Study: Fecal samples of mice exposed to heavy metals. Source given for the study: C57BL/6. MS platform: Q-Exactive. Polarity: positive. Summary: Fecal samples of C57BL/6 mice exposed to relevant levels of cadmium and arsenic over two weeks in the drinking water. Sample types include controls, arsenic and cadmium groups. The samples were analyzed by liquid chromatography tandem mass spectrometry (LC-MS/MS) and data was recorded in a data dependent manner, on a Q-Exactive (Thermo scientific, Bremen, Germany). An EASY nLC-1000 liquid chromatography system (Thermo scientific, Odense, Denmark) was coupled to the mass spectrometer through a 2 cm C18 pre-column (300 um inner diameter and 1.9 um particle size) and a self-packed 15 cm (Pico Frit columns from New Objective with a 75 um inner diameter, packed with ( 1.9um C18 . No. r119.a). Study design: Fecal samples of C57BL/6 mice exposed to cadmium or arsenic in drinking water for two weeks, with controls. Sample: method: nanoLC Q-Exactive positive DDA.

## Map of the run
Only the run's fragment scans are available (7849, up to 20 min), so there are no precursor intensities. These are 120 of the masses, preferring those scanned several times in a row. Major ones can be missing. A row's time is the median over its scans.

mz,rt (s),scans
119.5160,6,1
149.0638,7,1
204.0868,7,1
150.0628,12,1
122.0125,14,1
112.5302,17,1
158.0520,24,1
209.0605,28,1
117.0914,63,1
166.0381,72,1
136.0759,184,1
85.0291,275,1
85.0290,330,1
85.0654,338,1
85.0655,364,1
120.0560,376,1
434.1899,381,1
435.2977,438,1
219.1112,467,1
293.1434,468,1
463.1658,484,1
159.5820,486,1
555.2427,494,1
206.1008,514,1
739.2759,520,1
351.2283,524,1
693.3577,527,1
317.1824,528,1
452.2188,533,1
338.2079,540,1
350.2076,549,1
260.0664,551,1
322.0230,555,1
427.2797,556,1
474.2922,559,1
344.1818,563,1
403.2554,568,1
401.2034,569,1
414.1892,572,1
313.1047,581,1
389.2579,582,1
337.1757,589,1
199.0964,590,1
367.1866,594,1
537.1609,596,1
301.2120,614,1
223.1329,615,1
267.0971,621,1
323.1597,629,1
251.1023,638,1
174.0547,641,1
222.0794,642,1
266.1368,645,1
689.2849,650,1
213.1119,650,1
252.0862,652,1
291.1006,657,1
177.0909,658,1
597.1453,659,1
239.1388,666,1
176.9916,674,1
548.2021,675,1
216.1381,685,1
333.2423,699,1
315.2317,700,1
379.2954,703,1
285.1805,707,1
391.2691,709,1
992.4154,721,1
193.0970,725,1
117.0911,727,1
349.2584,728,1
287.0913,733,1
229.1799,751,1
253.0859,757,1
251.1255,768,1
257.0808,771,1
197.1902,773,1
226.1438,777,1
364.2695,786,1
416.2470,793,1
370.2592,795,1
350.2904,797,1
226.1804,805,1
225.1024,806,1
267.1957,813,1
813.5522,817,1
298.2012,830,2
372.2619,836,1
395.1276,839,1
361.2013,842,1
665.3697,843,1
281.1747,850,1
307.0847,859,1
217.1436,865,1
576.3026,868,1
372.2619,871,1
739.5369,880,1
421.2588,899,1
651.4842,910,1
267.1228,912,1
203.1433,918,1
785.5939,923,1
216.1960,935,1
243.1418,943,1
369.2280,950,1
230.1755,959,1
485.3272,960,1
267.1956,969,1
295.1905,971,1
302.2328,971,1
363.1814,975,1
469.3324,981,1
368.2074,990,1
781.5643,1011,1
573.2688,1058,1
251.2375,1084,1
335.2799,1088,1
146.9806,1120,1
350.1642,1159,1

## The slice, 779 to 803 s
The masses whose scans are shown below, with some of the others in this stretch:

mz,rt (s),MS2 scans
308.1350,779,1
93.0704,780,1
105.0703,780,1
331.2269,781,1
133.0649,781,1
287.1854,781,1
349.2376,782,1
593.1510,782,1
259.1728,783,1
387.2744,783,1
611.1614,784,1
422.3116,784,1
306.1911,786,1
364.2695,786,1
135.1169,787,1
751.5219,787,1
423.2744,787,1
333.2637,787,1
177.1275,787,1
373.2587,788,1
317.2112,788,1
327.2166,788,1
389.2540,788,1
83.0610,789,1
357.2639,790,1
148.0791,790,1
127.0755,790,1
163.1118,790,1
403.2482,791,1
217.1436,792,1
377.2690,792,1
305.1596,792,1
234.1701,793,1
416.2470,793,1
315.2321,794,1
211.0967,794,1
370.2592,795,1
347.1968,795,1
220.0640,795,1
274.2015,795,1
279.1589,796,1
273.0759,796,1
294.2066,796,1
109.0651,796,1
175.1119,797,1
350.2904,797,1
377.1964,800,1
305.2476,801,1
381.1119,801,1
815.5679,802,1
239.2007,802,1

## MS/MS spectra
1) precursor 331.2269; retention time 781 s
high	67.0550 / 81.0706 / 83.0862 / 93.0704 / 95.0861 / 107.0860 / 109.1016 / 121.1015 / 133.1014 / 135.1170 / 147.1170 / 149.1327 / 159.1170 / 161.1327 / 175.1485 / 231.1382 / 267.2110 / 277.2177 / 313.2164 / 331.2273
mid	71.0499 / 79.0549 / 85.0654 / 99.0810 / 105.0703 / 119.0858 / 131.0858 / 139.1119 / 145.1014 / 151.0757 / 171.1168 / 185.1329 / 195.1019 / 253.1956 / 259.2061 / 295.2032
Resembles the [M+H-H2O]+ spectrum of FA 20:4;O (m/z 303.2319); the precursor differs by +CO. That gives C21H31O3+. The scaffold is a hypothesis.
Assigned peaks: 67.0550 C5H7+ | 79.0549 C6H7+ | 81.0706 C6H9+ | 83.0862 C6H11+ | 85.0654 C5H9O+ | 93.0704 C7H9+ | 95.0861 C7H11+ | 105.0703 C8H9+ | 107.0860 C8H11+ | 109.1016 C8H13+ | 119.0858 C9H11+ | 121.1015 C9H13+ | 131.0858 C10H11+ | 133.1014 C10H13+ (C11H18O3 lost) | 135.1170 C10H15+ (C11H16O3 lost) | 145.1014 C11H13+ (C10H18O3 lost) | 147.1170 C11H15+ (C10H16O3 lost) | 149.1327 C11H17+ (C10H14O3 lost) | 159.1170 C12H15+ (C9H16O3 lost) | 161.1327 C12H17+ (C9H14O3 lost) | 171.1168 C13H15+ (C8H16O3 lost) | 175.1485 C13H19+ (C8H12O3 lost) | 195.1019 C11H15O3+ (C10H16 lost) | 267.2110 C20H27+ (CH2O2 + H2O lost) | 313.2164 C21H29O2+ (H2O lost) | 331.2273 C21H31O3+ precursor

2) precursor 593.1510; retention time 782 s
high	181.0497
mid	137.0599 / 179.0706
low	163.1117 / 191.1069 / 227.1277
Ion formula probably C27H29O15+. Confidence 0.53.
Assigned peaks: 137.0599 C8H9O2+ | 179.0706 C10H11O3+ | 181.0497 C9H9O4+

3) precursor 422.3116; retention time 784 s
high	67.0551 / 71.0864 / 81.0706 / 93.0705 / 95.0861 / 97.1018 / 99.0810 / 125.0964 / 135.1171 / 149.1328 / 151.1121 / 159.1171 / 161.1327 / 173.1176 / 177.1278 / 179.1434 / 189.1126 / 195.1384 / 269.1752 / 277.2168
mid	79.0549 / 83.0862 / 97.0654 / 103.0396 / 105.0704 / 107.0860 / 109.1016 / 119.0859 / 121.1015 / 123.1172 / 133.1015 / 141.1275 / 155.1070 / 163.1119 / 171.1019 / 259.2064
Probably MG 18:1;O3, C21H40O7, as [M+NH4]+. Confidence 0.83.
Assigned peaks: 67.0551 C5H7+ | 71.0864 C5H11+ | 79.0549 C6H7+ | 81.0706 C6H9+ | 83.0862 C6H11+ | 93.0705 C7H9+ | 95.0861 C7H11+ | 97.0654 C6H9O+ | 97.1018 C7H13+ | 99.0810 C6H11O+ | 103.0396 C4H7O3+ | 105.0704 C8H9+ | 107.0860 C8H11+ | 109.1016 C8H13+ | 119.0859 C9H11+ | 121.1015 C9H13+ | 123.1172 C9H15+ | 125.0964 C8H13O+ | 133.1015 C10H13+ | 135.1171 C10H15+ | 141.1275 C9H17O+ | 149.1328 C11H17+ | 151.1121 C10H15O+ | 155.1070 C9H15O2+ | 159.1171 C12H15+ | 161.1327 C12H17+ | 163.1119 C11H15O+ | 171.1019 C9H15O3+ | 173.1176 C9H17O3+ | 177.1278 C12H17O+ | 179.1434 C12H19O+ | 189.1126 C9H17O4+ | 195.1384 C12H19O2+ | 259.2064 C18H27O+ | 277.2168 C18H29O2+

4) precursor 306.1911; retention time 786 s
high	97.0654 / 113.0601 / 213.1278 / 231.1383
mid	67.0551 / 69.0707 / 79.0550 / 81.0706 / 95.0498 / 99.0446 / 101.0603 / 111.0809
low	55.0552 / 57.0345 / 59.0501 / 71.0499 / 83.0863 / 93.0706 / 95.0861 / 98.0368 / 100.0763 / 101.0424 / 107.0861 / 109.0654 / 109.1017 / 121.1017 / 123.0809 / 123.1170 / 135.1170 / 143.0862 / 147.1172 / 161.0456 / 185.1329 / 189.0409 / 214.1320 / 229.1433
Ion formula probably C14H28NO6+. Confidence 0.59.
Assigned peaks: 55.0552 C4H7+ | 57.0345 C3H5O+ | 59.0501 C3H7O+ | 67.0551 C5H7+ | 69.0707 C5H9+ | 71.0499 C4H7O+ | 79.0550 C6H7+ | 81.0706 C6H9+ | 93.0706 C7H9+ | 95.0498 C6H7O+ | 95.0861 C7H11+ | 97.0654 C6H9O+ | 99.0446 C5H7O2+ | 101.0603 C5H9O2+ | 107.0861 C8H11+ | 109.1017 C8H13+ (C6H15NO6 lost) | 111.0809 C7H11O+ (C7H17NO5 lost) | 113.0601 C6H9O2+ (C8H19NO4 lost) | 121.1017 C9H13+ | 143.0862 C11H11+ | 147.1172 C11H15+ | 161.0456 C6H9O5+ (C8H19NO lost) | 229.1433 C12H21O4+ (C2H7NO2 lost)

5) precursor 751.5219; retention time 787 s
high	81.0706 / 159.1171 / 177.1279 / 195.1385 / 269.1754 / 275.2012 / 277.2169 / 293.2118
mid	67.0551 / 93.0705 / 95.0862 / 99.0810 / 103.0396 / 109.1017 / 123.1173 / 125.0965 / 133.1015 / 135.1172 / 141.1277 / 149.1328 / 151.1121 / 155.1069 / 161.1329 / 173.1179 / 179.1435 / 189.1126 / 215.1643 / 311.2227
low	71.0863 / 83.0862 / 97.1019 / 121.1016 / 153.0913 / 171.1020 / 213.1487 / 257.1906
Ranked ion formulas (unconfirmed): C39H75O13+, score 0.47; C40H71N4O9+, score 0.08. Low-mass fragments fit 161.1329 C12H17+, 159.1171 C12H15+, 149.1328 C11H17+, 135.1172 C10H15+, 133.1015 C10H13+, 123.1173 C9H15+, 121.1016 C9H13+, 109.1017 C8H13+, 103.0396 C4H7O3+, 99.0810 C6H11O+, 97.1019 C7H13+, 95.0862 C7H11+, 93.0705 C7H9+, 83.0862 C6H11+, 81.0706 C6H9+, 71.0863 C5H11+, 67.0551 C5H7+.

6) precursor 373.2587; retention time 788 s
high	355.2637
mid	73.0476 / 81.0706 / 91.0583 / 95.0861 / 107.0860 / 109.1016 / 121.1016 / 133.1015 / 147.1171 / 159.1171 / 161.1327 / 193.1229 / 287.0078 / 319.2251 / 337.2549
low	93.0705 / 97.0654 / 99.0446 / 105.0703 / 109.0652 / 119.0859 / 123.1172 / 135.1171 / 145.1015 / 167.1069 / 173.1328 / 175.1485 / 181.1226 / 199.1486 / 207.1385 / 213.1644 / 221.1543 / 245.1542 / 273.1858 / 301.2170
Ion formula probably C20H37O6+. This scan alone may not settle the call.

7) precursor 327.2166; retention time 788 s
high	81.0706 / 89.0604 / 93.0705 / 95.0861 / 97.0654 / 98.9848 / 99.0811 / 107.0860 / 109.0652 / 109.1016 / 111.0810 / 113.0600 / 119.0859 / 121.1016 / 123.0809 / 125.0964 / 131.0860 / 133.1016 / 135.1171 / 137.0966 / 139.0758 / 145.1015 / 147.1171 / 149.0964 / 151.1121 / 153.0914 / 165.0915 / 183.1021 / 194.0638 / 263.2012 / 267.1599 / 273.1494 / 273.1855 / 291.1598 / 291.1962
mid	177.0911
Ion formula probably C18H31O5+. Confidence 0.59.
Assigned peaks: 81.0706 C6H9+ | 93.0705 C7H9+ | 95.0861 C7H11+ | 97.0654 C6H9O+ | 99.0811 C6H11O+ | 107.0860 C8H11+ | 109.0652 C7H9O+ | 109.1016 C8H13+ | 111.0810 C7H11O+ | 113.0600 C6H9O2+ | 119.0859 C9H11+ | 121.1016 C9H13+ | 123.0809 C8H11O+ | 125.0964 C8H13O+ | 131.0860 C10H11+ | 133.1016 C10H13+ (C8H18O5 lost) | 135.1171 C10H15+ (C8H16O5 lost) | 137.0966 C9H13O+ (C9H18O4 lost) | 139.0758 C8H11O2+ (C10H20O3 lost) | 145.1015 C11H13+ | 147.1171 C11H15+ (C7H16O5 lost) | 149.0964 C10H13O+ (C8H18O4 lost) | 151.1121 C10H15O+ (C8H16O4 lost) | 153.0914 C9H13O2+ (C9H18O3 lost) | 165.0915 C10H13O2+ (C8H18O3 lost) | 177.0911 C11H13O2+ | 183.1021 C10H15O3+ (C8H16O2 lost) | 263.2012 C17H27O2+ (CH2O2 + H2O lost) | 267.1599 C15H23O4+ (C3H8O lost) | 273.1855 C18H25O2+ (3 H2O lost) | 291.1962 C18H27O3+ (2 H2O lost)
Chance of each structure for C18H32O6 [M+H-H2O]+: delta14-10-PhytoF, CCC(O)C=CC1OC(C(O)CCCCCCCC(=O)O)CC1O, p=10% | not listed, p=90%

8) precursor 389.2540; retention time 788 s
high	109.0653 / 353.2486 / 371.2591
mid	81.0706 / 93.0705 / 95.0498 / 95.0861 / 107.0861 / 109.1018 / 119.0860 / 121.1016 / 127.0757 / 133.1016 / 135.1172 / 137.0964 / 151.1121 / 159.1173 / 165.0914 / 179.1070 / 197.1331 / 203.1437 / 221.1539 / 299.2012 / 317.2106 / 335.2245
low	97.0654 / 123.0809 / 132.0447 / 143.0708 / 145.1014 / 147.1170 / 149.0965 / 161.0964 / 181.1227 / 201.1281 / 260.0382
Ion formula probably C20H37O7+. Another ion of the same compound would help confirm this. Confidence 0.72.
Assigned peaks: 81.0706 C6H9+ | 93.0705 C7H9+ | 95.0498 C6H7O+ | 95.0861 C7H11+ | 97.0654 C6H9O+ | 107.0861 C8H11+ | 109.0653 C7H9O+ | 109.1018 C8H13+ | 119.0860 C9H11+ | 121.1016 C9H13+ | 123.0809 C8H11O+ | 127.0757 C7H11O2+ | 133.1016 C10H13+ | 135.1172 C10H15+ | 137.0964 C9H13O+ | 143.0708 C7H11O3+ | 145.1014 C11H13+ | 147.1170 C11H15+ | 149.0965 C10H13O+ | 151.1121 C10H15O+ | 159.1173 C12H15+ | 161.0964 C11H13O+ | 165.0914 C10H13O2+ | 179.1070 C11H15O2+ | 181.1227 C11H17O2+ | 197.1331 C15H17+ | 201.1281 C14H17O+ | 203.1437 C14H19O+ | 299.2012 C20H27O2+ | 335.2245 C20H31O4+ (3 H2O lost)

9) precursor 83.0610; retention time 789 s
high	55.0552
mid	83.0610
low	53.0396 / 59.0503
Likely formula C4H6N2 ([M+H]+, ion C4H7N2+).

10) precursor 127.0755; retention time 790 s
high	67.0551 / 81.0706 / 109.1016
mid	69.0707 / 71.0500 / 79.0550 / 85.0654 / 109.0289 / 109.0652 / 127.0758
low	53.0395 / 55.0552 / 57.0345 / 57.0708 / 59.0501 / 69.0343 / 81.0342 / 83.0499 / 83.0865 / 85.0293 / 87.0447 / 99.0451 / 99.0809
Likely formula C7H10O2 ([M+H]+, ion C7H11O2+). Confidence 0.88.
Assigned peaks: 55.0552 C4H7+ (C3H4O2 lost) | 57.0345 C3H5O+ (C4H6O lost) | 57.0708 C4H9+ (C3H2O2 lost) | 67.0551 C5H7+ (C2H4O2 lost) | 69.0707 C5H9+ (C2H2O2 lost) | 71.0500 C4H7O+ (C3H4O lost) | 79.0550 C6H7+ (CH4O2 lost) | 81.0342 C5H5O+ (C2H6O lost) | 81.0706 C6H9+ (CH2O2 lost) | 83.0499 C5H7O+ (C2H4O lost) | 85.0654 C5H9O+ (C2H2O lost) | 99.0809 C6H11O+ (CO lost) | 109.0652 C7H9O+ (H2O lost) | 127.0758 C7H11O2+ precursor

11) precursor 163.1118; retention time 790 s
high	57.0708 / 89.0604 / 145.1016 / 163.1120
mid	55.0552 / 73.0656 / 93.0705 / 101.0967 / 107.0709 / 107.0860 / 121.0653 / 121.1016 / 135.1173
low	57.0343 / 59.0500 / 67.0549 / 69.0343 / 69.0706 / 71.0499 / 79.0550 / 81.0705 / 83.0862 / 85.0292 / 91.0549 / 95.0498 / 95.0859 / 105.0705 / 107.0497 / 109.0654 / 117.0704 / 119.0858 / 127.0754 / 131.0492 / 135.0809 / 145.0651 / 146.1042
Ion formula C11H15O+; adduct and structure open. Confidence 0.99.
Assigned peaks: 55.0552 C4H7+ (C7H8O lost) | 57.0708 C4H9+ (C7H6O lost) | 67.0549 C5H7+ (C6H8O lost) | 69.0343 C4H5O+ (C7H10 lost) | 69.0706 C5H9+ (C6H6O lost) | 71.0499 C4H7O+ (C7H8 lost) | 73.0656 C4H9O+ (C7H6 lost) | 79.0550 C6H7+ (C5H8O lost) | 81.0705 C6H9+ (C5H6O lost) | 83.0862 C6H11+ (C5H4O lost) | 91.0549 C7H7+ (C4H8O lost) | 93.0705 C7H9+ (C4H6O lost) | 95.0498 C6H7O+ (C5H8 lost) | 95.0859 C7H11+ (C4H4O lost) | 105.0705 C8H9+ (C3H6O lost) | 107.0497 C7H7O+ (C4H8 lost) | 107.0860 C8H11+ (C3H4O lost) | 109.0654 C7H9O+ (C4H6 lost) | 117.0704 C9H9+ (C2H6O lost) | 119.0858 C9H11+ (C2H4O lost) | 121.0653 C8H9O+ (C3H6 lost) | 121.1016 C9H13+ (C2H2O lost) | 135.0809 C9H11O+ (C2H4 lost) | 135.1173 C10H15+ (CO lost) | 145.1016 C11H13+ (H2O lost) | 163.1120 C11H15O+ precursor

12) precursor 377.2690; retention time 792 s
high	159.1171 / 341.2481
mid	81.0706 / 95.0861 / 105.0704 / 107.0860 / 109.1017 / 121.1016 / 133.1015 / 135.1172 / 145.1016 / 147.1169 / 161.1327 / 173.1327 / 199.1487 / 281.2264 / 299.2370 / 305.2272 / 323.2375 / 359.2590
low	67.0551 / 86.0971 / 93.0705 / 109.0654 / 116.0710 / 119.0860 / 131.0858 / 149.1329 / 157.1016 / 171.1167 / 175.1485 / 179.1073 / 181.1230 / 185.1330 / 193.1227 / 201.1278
Tentatively Norcholic acid, CC(CC(=O)O)C1CCC2C3C(O)CC4CC(O)CCC4(C)C3CC(O)C12C (C23H38O5, [M+H-H2O]+). Confidence 0.56. Class: Steroids and steroid derivatives.
Assigned peaks: 67.0551 C5H7+ | 81.0706 C6H9+ | 93.0705 C7H9+ | 95.0861 C7H11+ | 105.0704 C8H9+ | 107.0860 C8H11+ | 109.0654 C7H9O+ | 109.1017 C8H13+ | 119.0860 C9H11+ | 121.1016 C9H13+ | 131.0858 C10H11+ | 133.1015 C10H13+ | 135.1172 C10H15+ | 145.1016 C11H13+ | 147.1169 C11H15+ | 149.1329 C11H17+ | 157.1016 C12H13+ | 159.1171 C12H15+ | 161.1327 C12H17+ | 171.1167 C13H15+ | 173.1327 C13H17+ | 175.1485 C13H19+ | 179.1073 C11H15O2+ (C12H22O2 lost) | 181.1230 C11H17O2+ (C12H20O2 lost) | 185.1330 C14H17+ (C9H20O4 lost) | 193.1227 C12H17O2+ (C11H20O2 lost) | 199.1487 C15H19+ (C8H18O4 lost) | 201.1278 C14H17O+ (C9H20O3 lost) | 281.2264 C21H29+ | 299.2370 C21H31O+ (C2H6O3 lost) | 305.2272 C23H29+ | 323.2375 C23H31O+ (3 H2O lost) | 341.2481 C23H33O2+ (2 H2O lost) | 359.2590 C23H35O3+ (H2O lost)
Chance of each structure: Norcholic acid, CC(CC(=O)O)C1CCC2C3C(O)CC4CC(O)CCC4(C)C3CC(O)C12C as [M+H-H2O]+, p=56% | Noravicholic acid, CC(CC(=O)O)C1C(O)CC2C3C(O)CC4CC(O)CCC4(C)C3CCC21C as [M+H-H2O]+, p=6% | CC(CC(=O)O)C1CCC2C3C=CC4CC(O)CCC4(C)C3CC(O)C12C as [M+H]+, p=5% | Norhyocholic acid, CC(CC(=O)O)C1CCC2C3C(O)C(O)C4CC(O)CCC4(C)C3CCC12C as [M+H-H2O]+, p=3% | not listed, p=30%

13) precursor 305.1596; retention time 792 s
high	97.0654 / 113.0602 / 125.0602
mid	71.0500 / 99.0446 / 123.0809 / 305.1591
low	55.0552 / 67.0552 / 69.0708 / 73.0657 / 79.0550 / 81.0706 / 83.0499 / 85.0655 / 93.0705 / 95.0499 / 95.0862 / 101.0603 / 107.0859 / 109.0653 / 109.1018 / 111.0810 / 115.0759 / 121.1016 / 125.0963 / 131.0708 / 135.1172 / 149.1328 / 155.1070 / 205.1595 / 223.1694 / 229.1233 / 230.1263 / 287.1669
Ion formula probably C14H25O7+. Confidence 0.63.
Assigned peaks: 69.0708 C5H9+ | 71.0500 C4H7O+ | 79.0550 C6H7+ | 81.0706 C6H9+ | 95.0862 C7H11+ | 97.0654 C6H9O+ | 99.0446 C5H7O2+ | 111.0810 C7H11O+ (C7H14O6 lost) | 113.0602 C6H9O2+ (C8H16O5 lost) | 115.0759 C6H11O2+ (C8H14O5 lost) | 123.0809 C8H11O+ (C6H14O6 lost) | 125.0602 C7H9O2+ (C7H16O5 lost) | 131.0708 C6H11O3+ (C8H14O4 lost) | 155.1070 C9H15O2+ (C5H10O5 lost) | 305.1591 C14H25O7+ precursor

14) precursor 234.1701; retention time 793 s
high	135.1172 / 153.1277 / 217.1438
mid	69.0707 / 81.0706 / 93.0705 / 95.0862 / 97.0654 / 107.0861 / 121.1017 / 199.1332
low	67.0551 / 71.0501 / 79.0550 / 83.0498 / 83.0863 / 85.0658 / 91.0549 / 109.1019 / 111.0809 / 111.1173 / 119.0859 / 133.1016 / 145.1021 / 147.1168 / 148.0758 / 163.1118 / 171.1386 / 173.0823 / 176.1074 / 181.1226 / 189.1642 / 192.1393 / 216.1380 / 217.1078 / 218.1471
Tentatively Undecanedioic acid, O=C(O)CCCCCCCCCC(=O)O (C11H20O4, [M+NH4]+). Confidence 0.65.
Assigned peaks: 67.0551 C5H7+ | 69.0707 C5H9+ (C6H15NO4 lost) | 79.0550 C6H7+ | 81.0706 C6H9+ | 83.0863 C6H11+ (C5H13NO4 lost) | 93.0705 C7H9+ | 95.0862 C7H11+ | 97.0654 C6H9O+ | 107.0861 C8H11+ | 109.1019 C8H13+ | 111.1173 C8H15+ (C3H9NO4 lost) | 119.0859 C9H11+ | 121.1017 C9H13+ | 133.1016 C10H13+ | 135.1172 C10H15+ | 145.1021 C11H13+ | 153.1277 C10H17O+ | 163.1118 C11H15O+ | 181.1226 C11H17O2+ (2 H2O + NH3 lost) | 199.1332 C11H19O3+ (H2O + NH3 lost) | 217.1438 C11H21O4+ (NH3 lost)
Chance of each structure for C11H20O4 [M+NH4]+: Undecanedioic acid, O=C(O)CCCCCCCCCC(=O)O, p=65% | not listed, p=35%

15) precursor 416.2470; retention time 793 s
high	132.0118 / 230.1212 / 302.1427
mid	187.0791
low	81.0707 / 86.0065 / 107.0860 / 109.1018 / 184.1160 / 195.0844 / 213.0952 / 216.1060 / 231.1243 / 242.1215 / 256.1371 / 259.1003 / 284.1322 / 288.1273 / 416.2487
Ion formula probably C21H38NO5S+. The call may need more than this one scan. Confidence 0.62.
Assigned peaks: 132.0118 C4H6NO2S+ | 187.0791 C9H15O2S+ | 216.1060 C10H18NO2S+ | 230.1212 C11H20NO2S+ (C10H18O3 lost) | 256.1371 C13H22NO2S+ (C8H16O3 lost) | 259.1003 C12H19O4S+ (C9H19NO lost) | 288.1273 C13H22NO4S+ (C8H16O lost) | 302.1427 C14H24NO4S+ (C7H14O lost) | 416.2487 C21H38NO5S+ precursor

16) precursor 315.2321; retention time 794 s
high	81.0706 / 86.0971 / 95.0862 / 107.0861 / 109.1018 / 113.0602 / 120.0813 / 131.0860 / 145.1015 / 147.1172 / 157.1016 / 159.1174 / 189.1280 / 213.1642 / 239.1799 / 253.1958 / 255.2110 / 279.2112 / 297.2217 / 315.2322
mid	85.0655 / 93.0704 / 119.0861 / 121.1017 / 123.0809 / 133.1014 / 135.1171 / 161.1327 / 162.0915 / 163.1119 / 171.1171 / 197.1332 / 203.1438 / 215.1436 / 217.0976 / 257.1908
Losses from the precursor: H2O to 297.2217, 2 H2O to 279.2112, C2H4O2 to 255.2110. Low-mass fragments fit 171.1171 C13H15+, 161.1327 C12H17+, 159.1174 C12H15+, 157.1016 C12H13+, 147.1172 C11H15+, 145.1015 C11H13+, 135.1171 C10H15+, 133.1014 C10H13+, 131.0860 C10H11+, 123.0809 C8H11O+, 121.1017 C9H13+, 119.0861 C9H11+, 113.0602 C6H9O2+, 109.1018 C8H13+, 107.0861 C8H11+, 95.0862 C7H11+, 93.0704 C7H9+, 86.0971 C5H12N+, 85.0655 C5H9O+, 81.0706 C6H9+. Possible markers: 86.0971 (leucine or isoleucine immonium).

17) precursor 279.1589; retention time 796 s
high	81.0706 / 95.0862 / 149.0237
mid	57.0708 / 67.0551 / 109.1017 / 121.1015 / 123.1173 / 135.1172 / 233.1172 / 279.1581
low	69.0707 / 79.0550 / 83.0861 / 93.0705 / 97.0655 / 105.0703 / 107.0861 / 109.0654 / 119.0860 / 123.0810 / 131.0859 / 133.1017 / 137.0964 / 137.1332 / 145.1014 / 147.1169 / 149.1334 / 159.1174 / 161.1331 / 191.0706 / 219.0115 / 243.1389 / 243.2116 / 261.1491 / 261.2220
Tentatively Dibutyl phthalate, CCCCOC(=O)c1ccccc1C(=O)OCCCC or a related isomer (C16H22O4, [M+H]+). Confidence 0.64.
Assigned peaks: 57.0708 C4H9+ | 67.0551 C5H7+ | 69.0707 C5H9+ | 79.0550 C6H7+ | 81.0706 C6H9+ (C10H14O4 lost) | 83.0861 C6H11+ (C10H12O4 lost) | 93.0705 C7H9+ (C9H14O4 lost) | 95.0862 C7H11+ (C9H12O4 lost) | 97.0655 C6H9O+ (C10H14O3 lost) | 105.0703 C8H9+ (C8H14O4 lost) | 107.0861 C8H11+ (C8H12O4 lost) | 109.0654 C7H9O+ (C9H14O3 lost) | 109.1017 C8H13+ (C8H10O4 lost) | 119.0860 C9H11+ (C7H12O4 lost) | 121.1015 C9H13+ (C7H10O4 lost) | 123.0810 C8H11O+ (C8H12O3 lost) | 123.1173 C9H15+ (C7H8O4 lost) | 131.0859 C10H11+ (C6H12O4 lost) | 133.1017 C10H13+ (C6H10O4 lost) | 135.1172 C10H15+ (C6H8O4 lost) | 137.0964 C9H13O+ (C7H10O3 lost) | 137.1332 C10H17+ (C6H6O4 lost) | 145.1014 C11H13+ (C5H10O4 lost) | 147.1169 C11H15+ (C5H8O4 lost) | 149.0237 C8H5O3+ (C8H18O lost) | 149.1334 C11H17+ (C5H6O4 lost) | 159.1174 C12H15+ (C4H8O4 lost) | 161.1331 C12H17+ (C4H6O4 lost) | 191.0706 C11H11O3+ (C5H12O lost) | 233.1172 C14H17O3+ (C2H6O lost) | 243.1389 C16H19O2+ (2 H2O lost) | 261.1491 C16H21O3+ (H2O lost) | 279.1581 C16H23O4+ precursor

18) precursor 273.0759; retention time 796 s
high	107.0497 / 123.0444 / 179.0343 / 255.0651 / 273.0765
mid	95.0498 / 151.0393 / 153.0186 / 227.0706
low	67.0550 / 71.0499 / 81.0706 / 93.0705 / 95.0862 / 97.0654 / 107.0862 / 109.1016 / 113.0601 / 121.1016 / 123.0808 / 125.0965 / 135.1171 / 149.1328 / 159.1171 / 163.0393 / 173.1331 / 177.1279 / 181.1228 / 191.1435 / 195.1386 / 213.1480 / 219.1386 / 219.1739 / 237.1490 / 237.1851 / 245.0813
Tentatively BIDD:ER0071, O=C1c2c(O)cc(O)cc2OCC1c1ccc(O)cc1 or a related isomer (C15H12O5, [M+H]+). Confidence 0.51.
Assigned peaks: 95.0498 C6H7O+ (C9H6O4 lost) | 107.0497 C7H7O+ (C8H6O4 lost) | 123.0444 C7H7O2+ (C8H6O3 lost) | 151.0393 C8H7O3+ (C7H6O2 lost) | 153.0186 C7H5O4+ (C8H8O lost) | 179.0343 C9H7O4+ (C6H6O lost) | 227.0706 C14H11O3+ (CH2O2 lost) | 245.0813 C14H13O4+ (CO lost) | 255.0651 C15H11O4+ (H2O lost) | 273.0765 C15H13O5+ precursor
Chance of each structure for C15H12O5 [M+H]+: BIDD:ER0071, O=C1c2c(O)cc(O)cc2OCC1c1ccc(O)cc1, p=34% | 6-Hydroxydihydrodaidzein, O=C1c2cc(O)c(O)cc2OCC1c1ccc(O)cc1, p=19% | 6,7-dihydroxy-3-(4-hydroxyphenyl)-3,4-dihydrochromen-2-one, O=C1Oc2cc(O)c(O)cc2CC1c1ccc(O)cc1, p=9% | 7,8-dihydroxy-3-(4-hydroxyphenyl)-3,4-dihydrochromen-2-one, O=C1Oc2c(ccc(O)c2O)CC1c1ccc(O)cc1, p=7% | 8-Hydroxydihydrodaidzein, O=C1c2ccc(O)c(O)c2OCC1c1ccc(O)cc1, p=7% | not listed, p=24%

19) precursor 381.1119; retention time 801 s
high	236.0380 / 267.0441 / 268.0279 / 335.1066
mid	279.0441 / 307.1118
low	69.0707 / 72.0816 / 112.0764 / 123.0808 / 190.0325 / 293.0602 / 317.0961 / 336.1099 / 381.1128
Likely formula C17H20N2O6S ([M+H]+, ion C17H21N2O6S+). Confidence 0.86. Class: Carboxylic acids and derivatives.
Assigned peaks: 69.0707 C5H9+ | 236.0380 C11H10NO3S+ (C6H11NO3 lost) | 267.0441 C11H11N2O4S+ (C6H10O2 lost) | 268.0279 C11H10NO5S+ (C6H11NO lost) | 279.0441 C12H11N2O4S+ (C5H10O2 lost) | 307.1118 C15H19N2O3S+ (C2H2O3 lost) | 317.0961 C16H17N2O3S+ (CH2O2 + H2O lost) | 335.1066 C16H19N2O4S+ (CH2O2 lost) | 381.1128 C17H21N2O6S+ precursor

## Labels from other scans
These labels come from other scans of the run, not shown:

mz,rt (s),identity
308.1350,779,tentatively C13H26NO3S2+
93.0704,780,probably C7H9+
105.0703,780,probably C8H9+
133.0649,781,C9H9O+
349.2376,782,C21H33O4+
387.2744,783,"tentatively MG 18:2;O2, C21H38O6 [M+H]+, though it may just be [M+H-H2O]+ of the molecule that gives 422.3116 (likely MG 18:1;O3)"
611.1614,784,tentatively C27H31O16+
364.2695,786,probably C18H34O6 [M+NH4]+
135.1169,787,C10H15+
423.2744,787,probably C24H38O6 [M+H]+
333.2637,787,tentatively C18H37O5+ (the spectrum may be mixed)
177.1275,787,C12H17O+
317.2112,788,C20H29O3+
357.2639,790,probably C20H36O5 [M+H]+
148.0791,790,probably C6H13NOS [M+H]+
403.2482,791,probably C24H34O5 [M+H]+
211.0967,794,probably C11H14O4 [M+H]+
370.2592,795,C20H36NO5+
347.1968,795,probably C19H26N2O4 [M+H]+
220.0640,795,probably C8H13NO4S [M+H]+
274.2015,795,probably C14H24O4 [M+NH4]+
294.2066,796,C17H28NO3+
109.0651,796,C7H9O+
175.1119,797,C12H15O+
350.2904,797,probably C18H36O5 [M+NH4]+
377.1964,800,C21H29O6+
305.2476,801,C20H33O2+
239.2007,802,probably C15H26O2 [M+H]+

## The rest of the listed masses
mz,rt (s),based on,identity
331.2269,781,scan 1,C21H31O3+
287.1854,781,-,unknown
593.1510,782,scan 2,tentatively C27H29O15+
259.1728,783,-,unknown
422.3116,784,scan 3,"likely MG 18:1;O3, C21H40O7 [M+NH4]+"
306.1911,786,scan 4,tentatively C14H28NO6+
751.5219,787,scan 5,unknown
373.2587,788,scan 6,tentatively C20H37O6+
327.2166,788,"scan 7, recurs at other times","tentatively C18H31O5+ (perhaps background, or a peak's tail)"
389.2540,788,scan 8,tentatively C20H37O7+
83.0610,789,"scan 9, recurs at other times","probably C4H6N2 [M+H]+ (perhaps background, or a peak's tail)"
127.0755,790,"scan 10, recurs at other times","probably C7H10O2 [M+H]+ (perhaps background, or a peak's tail)"
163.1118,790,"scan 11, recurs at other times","C11H15O+ (perhaps background, or a peak's tail)"
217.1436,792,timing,probably [M+H]+ of the molecule that gives 234.1701 (tentatively Undecanedioic acid)
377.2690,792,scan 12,"tentatively Norcholic acid, C23H38O5 [M+H-H2O]+"
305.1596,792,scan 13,tentatively C14H25O7+
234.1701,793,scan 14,"tentatively Undecanedioic acid, C11H20O4 [M+NH4]+"
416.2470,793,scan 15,tentatively C21H38NO5S+
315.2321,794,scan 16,unknown
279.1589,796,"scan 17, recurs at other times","tentatively Dibutyl phthalate or an isomer, C16H22O4 [M+H]+, usually a lab contaminant (perhaps background, or a peak's tail)"
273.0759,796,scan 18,"tentatively BIDD:ER0071 or an isomer, C15H12O5 [M+H]+"
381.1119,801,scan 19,probably C17H20N2O6S [M+H]+
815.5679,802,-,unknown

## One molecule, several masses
- At 793 s, 2 masses probably come from one molecule, tentatively Undecanedioic acid (C11H20O4): 234.1701 [M+NH4]+ and 217.1436 [M+H]+.